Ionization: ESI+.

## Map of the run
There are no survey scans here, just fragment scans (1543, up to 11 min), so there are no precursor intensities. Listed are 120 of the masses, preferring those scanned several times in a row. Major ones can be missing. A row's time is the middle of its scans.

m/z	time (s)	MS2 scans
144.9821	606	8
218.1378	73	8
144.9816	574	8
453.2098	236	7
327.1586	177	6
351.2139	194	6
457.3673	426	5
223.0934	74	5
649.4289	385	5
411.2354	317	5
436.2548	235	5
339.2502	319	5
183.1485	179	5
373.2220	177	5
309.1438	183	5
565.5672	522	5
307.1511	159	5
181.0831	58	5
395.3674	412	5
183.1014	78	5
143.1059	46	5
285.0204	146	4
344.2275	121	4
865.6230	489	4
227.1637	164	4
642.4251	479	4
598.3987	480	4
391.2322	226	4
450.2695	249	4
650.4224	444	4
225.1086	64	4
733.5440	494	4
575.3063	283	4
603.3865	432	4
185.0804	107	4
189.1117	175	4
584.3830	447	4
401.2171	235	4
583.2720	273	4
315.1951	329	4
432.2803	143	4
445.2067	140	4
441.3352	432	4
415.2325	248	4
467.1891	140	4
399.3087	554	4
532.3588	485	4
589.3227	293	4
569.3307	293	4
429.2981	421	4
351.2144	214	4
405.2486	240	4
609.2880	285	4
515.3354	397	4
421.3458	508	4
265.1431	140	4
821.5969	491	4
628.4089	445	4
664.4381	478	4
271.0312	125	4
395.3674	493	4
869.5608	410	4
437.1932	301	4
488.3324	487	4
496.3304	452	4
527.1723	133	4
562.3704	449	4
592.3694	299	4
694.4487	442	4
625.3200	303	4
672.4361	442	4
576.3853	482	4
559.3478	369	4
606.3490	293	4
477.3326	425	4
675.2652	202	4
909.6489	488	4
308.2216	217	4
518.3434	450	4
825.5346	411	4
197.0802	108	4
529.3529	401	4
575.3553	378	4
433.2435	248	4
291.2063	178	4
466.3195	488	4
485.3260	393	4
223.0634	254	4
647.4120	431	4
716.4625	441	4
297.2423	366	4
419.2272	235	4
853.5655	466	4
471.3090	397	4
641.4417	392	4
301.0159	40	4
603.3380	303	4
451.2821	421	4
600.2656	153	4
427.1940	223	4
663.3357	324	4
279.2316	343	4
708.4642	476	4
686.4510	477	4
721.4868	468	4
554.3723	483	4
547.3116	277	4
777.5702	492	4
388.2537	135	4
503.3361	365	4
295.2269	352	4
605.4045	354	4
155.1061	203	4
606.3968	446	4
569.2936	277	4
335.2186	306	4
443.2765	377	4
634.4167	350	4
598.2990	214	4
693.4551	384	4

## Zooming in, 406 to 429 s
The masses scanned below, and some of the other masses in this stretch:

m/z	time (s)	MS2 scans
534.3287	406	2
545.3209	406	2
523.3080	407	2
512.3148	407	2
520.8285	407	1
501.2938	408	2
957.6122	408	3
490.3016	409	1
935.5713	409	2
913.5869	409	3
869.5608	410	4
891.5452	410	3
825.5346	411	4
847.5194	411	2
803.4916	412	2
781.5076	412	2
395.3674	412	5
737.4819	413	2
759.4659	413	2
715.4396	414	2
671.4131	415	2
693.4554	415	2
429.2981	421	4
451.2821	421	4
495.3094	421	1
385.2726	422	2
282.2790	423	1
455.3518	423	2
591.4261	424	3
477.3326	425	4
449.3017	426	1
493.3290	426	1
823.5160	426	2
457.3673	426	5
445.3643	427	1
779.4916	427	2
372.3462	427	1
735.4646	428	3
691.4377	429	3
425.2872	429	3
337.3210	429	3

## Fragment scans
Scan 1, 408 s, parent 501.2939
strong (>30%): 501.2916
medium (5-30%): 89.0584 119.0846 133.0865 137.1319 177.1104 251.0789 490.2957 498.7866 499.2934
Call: Small ions: 137.1319 C10H17+, 119.0846 C9H11+. No formula scored well. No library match.

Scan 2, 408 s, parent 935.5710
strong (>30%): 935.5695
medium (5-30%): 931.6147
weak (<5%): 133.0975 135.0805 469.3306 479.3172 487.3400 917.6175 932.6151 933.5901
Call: Small ions: 135.0805 C9H11O+. No formula scored well. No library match.

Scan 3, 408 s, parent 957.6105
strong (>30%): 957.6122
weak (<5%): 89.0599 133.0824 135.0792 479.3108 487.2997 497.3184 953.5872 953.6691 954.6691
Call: Possibly a dimer of the ion at 479.3108. Small ions: 89.0599 C4H9O2+. Often a marker: 89.0599 (polyethylene glycol unit); isomers are possible. No formula scored well. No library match.

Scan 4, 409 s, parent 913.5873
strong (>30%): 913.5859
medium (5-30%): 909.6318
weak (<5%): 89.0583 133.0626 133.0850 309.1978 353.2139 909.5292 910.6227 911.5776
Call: Ion formula probably C44H90KO16+. This ion alone may not settle the call.

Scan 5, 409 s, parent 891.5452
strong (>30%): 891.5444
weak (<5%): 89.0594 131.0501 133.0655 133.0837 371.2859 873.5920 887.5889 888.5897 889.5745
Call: Small ions: 89.0594 C4H9O2+. Often a marker: 89.0594 (polyethylene glycol unit); isomers are possible. No formula scored well. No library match.

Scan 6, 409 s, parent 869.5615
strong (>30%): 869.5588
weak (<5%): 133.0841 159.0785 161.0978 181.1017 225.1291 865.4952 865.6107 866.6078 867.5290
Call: Ion formula probably C42H86KO15+. This ion alone may not settle the call.

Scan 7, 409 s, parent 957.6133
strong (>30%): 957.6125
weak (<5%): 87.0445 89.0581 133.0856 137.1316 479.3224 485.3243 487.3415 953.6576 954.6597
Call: Small ions: 137.1316 C10H17+, 133.0856 C6H13O3+, 87.0445 C4H7O2+. Often a marker: 133.0856 (polyethylene glycol unit); isomers are possible. No formula scored well. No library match.

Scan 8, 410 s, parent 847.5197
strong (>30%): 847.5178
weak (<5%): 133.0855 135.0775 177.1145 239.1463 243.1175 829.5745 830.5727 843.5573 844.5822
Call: Small ions: 133.0855 C6H13O3+. Often a marker: 133.0855 (polyethylene glycol unit); isomers are possible. No formula scored well. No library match.

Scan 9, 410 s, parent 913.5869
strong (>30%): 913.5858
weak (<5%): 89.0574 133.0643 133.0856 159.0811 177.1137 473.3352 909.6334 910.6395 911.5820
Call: Ion formula probably C44H90KO16+. This ion alone may not settle the call.

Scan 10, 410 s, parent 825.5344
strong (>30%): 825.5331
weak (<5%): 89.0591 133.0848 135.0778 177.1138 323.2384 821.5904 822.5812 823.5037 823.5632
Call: Small ions: 89.0591 C4H9O2+. Often a marker: 89.0591 (polyethylene glycol unit); isomers are possible. No formula scored well. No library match.

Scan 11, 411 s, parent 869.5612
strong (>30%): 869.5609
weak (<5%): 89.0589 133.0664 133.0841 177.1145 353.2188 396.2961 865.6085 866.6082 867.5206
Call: Ion formula probably C42H86KO15+. This ion alone may not settle the call.

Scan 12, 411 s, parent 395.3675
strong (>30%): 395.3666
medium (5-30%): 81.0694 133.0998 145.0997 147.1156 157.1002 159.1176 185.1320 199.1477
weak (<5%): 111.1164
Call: Ion formula probably C29H47+. This scan alone may not settle the call.

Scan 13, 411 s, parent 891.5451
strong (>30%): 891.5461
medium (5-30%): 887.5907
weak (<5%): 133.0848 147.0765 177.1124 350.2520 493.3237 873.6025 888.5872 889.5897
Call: Small ions: 147.0765 C5H11N2O3+. No formula scored well. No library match.

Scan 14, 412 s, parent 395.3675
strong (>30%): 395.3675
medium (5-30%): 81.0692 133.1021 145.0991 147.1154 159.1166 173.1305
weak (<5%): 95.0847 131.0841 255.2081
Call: Ion formula C29H47+; adduct and structure open. This scan alone may not settle the call.

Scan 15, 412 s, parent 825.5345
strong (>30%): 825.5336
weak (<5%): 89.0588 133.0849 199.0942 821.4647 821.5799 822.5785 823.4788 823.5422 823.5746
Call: Small ions: 89.0588 C4H9O2+. Often a marker: 89.0588 (polyethylene glycol unit); isomers are possible. No formula scored well. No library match.

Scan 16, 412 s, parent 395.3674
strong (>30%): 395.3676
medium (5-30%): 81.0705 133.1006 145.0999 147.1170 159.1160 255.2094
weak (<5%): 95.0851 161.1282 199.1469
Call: Ion formula C29H47+; adduct and structure open. This scan alone may not settle the call. Confidence 0.95.
Peak assignments:
81.0705 C6H9+
95.0851 C7H11+
133.1006 C10H13+
147.1170 C11H15+
159.1160 C12H15+
199.1469 C15H19+
255.2094 C19H27+
395.3676 C29H47+ precursor

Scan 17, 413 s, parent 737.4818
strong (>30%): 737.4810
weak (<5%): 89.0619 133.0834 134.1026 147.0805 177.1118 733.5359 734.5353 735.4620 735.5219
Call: No formula scored well. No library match.

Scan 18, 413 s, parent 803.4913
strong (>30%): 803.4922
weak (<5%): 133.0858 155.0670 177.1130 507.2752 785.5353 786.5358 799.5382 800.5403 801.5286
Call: Small ions: 133.0858 C6H13O3+. Often a marker: 133.0858 (polyethylene glycol unit); isomers are possible. No formula scored well. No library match.

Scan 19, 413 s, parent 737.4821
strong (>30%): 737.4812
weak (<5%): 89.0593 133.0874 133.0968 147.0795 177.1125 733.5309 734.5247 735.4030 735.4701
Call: Small ions: 133.0968 C5H13N2O2+, 89.0593 C4H9O2+. Often a marker: 89.0593 (polyethylene glycol unit); isomers are possible. No formula scored well. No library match.

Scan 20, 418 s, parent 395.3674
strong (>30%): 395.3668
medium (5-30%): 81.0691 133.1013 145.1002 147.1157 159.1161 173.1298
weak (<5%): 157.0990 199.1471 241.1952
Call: Ion formula probably C29H47+. Confidence 0.88. Class: Steroids and steroid derivatives.
Structure candidates, most likely first:
Ikshusterol, CCC(CCC(C)C1CCC2C3C(O)C=C4CC(O)CCC4(C)C3CCC12C)C(C)C as [M+H-2H2O]+, p=19%
Stigmast-4-ene-3,6-diol, CCC(CCC(C)C1CCC2C3CC(O)C4=CC(O)CCC4(C)C3CCC12C)C(C)C as [M+H-2H2O]+, p=4%
CCC(CCC(C)C1CCC2C3C=CC4=CC=CCC4(C)C3CCC12C)C(C)C as [M+H]+, p=4%
none of these, p=73%
Peak assignments:
81.0691 C6H9+
133.1013 C10H13+
145.1002 C11H13+
147.1157 C11H15+
159.1161 C12H15+
199.1471 C15H19+
241.1952 C18H25+
395.3668 C29H47+ precursor

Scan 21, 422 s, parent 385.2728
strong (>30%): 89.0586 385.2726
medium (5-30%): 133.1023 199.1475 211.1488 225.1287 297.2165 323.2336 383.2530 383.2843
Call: No formula scored well. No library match.

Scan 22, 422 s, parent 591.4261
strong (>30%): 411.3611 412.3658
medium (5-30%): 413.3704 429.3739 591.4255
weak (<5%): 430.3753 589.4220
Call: Likely formula C35H58O7 ([M+H]+, ion C35H59O7+). Confidence 0.95.
Structure candidates for C35H58O7 [M+H]+, most likely first:
CCC(CCC(C)C1CCC2C3C(=O)C=C4CC(OC5OC(CO)C(O)C(O)C5O)CCC4(C)C3CCC12C)C(C)C, p=47%
none of these, p=53%
Peak assignments:
411.3611 C29H47O+
429.3739 C29H49O2+

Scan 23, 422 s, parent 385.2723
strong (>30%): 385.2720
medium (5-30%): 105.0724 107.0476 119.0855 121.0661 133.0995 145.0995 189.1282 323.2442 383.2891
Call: Small ions: 119.0855 C9H11+. No formula scored well. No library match.

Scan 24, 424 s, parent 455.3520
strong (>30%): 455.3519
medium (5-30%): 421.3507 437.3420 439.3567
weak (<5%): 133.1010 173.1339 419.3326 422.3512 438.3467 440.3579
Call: Ion formula C30H47O3+; adduct and structure open. This scan alone may not settle the call.

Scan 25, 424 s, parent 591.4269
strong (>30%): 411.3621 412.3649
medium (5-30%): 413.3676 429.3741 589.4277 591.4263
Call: Likely formula C35H58O7 ([M+H]+, ion C35H59O7+). Confidence 0.95.
Structure candidates for C35H58O7 [M+H]+, most likely first:
CCC(CCC(C)C1CCC2C3C(=O)C=C4CC(OC5OC(CO)C(O)C(O)C5O)CCC4(C)C3CCC12C)C(C)C, p=47%
none of these, p=53%
Peak assignments:
411.3621 C29H47O+
591.4263 C35H59O7+ precursor

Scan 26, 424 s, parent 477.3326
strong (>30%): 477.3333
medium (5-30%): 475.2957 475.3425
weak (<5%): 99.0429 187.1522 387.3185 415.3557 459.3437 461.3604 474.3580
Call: Ion formula probably C30H46NaO3+. This scan alone may not settle the call.

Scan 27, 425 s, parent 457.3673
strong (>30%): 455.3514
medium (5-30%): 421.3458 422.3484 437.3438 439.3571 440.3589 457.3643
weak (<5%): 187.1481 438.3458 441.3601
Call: Ion formula C30H49O3+; adduct and structure open. This scan alone may not settle the call.

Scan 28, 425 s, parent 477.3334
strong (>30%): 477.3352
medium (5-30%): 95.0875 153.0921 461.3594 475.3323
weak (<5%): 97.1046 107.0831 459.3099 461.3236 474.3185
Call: Ion formula probably C30H46NaO3+. This scan alone may not settle the call.

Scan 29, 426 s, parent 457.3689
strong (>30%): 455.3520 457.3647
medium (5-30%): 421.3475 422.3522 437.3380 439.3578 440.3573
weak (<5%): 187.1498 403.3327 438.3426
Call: Ion formula C30H49O3+; adduct and structure open. This scan alone may not settle the call.

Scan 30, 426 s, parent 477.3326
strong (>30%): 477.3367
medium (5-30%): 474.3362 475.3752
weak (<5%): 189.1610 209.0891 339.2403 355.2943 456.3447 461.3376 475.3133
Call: No formula scored well. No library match.

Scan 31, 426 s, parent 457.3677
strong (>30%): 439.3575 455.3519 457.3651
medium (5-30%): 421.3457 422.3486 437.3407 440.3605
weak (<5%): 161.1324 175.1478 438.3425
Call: Ion formula C30H49O3+; adduct and structure open. This scan alone may not settle the call.

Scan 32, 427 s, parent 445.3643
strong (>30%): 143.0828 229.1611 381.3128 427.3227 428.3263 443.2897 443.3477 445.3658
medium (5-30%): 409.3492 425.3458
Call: No formula scored well. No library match.

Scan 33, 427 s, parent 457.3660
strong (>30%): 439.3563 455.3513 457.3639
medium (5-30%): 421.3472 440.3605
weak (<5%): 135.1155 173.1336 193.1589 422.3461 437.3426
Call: Candidate ion formulas, none certain: C30H49O3+, score 0.94. If C30H49O3+: fragments: 439.3563 C30H47O2+, 421.3472 C30H45O+, 193.1589 C13H21O+. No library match.

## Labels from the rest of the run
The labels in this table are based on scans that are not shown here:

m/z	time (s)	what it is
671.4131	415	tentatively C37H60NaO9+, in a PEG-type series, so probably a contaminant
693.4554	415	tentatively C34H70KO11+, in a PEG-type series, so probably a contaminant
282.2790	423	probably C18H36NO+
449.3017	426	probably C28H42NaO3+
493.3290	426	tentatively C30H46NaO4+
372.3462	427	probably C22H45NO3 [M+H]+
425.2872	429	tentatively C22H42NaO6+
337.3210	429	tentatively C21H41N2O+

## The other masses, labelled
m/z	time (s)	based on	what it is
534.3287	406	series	probably an ethoxylated polymer, in a series with steps of C2H4O
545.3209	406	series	probably an ethoxylated polymer, in a series with steps of C2H4O
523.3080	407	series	probably an ethoxylated polymer, in a series with steps of C2H4O
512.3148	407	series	probably an ethoxylated polymer, in a series with steps of C2H4O
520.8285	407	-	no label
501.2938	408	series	probably an ethoxylated polymer, in a series with steps of C2H4O
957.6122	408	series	probably an ethoxylated polymer, in a series with steps of C2H4O
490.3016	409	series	probably an ethoxylated polymer, in a series with steps of C2H4O
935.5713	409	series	probably an ethoxylated polymer, in a series with steps of C2H4O
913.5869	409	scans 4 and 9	tentatively C44H90KO16+, in a PEG-type series, so probably a contaminant
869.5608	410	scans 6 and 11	tentatively C42H86KO15+, in a PEG-type series, so probably a contaminant
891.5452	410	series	probably an ethoxylated polymer, in a series with steps of C2H4O
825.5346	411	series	probably an ethoxylated polymer, in a series with steps of C2H4O
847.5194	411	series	probably an ethoxylated polymer, in a series with steps of C2H4O
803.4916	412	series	probably an ethoxylated polymer, in a series with steps of C2H4O
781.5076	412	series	probably an ethoxylated polymer, in a series with steps of C2H4O
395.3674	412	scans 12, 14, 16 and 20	tentatively C29H47+
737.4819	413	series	probably an ethoxylated polymer, in a series with steps of C2H4O
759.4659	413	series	probably an ethoxylated polymer, in a series with steps of C2H4O
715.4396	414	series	probably an ethoxylated polymer, in a series with steps of C2H4O
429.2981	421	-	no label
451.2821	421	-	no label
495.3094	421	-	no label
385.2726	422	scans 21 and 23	no label
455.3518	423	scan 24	probably C30H47O3+
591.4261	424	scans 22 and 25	probably C35H58O7 [M+H]+
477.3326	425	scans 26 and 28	tentatively C30H46NaO3+
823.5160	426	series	probably an ethoxylated polymer, in a series with steps of C2H4O
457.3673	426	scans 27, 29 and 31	probably C30H49O3+
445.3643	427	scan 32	no label
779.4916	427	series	probably an ethoxylated polymer, in a series with steps of C2H4O
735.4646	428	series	probably an ethoxylated polymer, in a series with steps of C2H4O
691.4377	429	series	probably an ethoxylated polymer, in a series with steps of C2H4O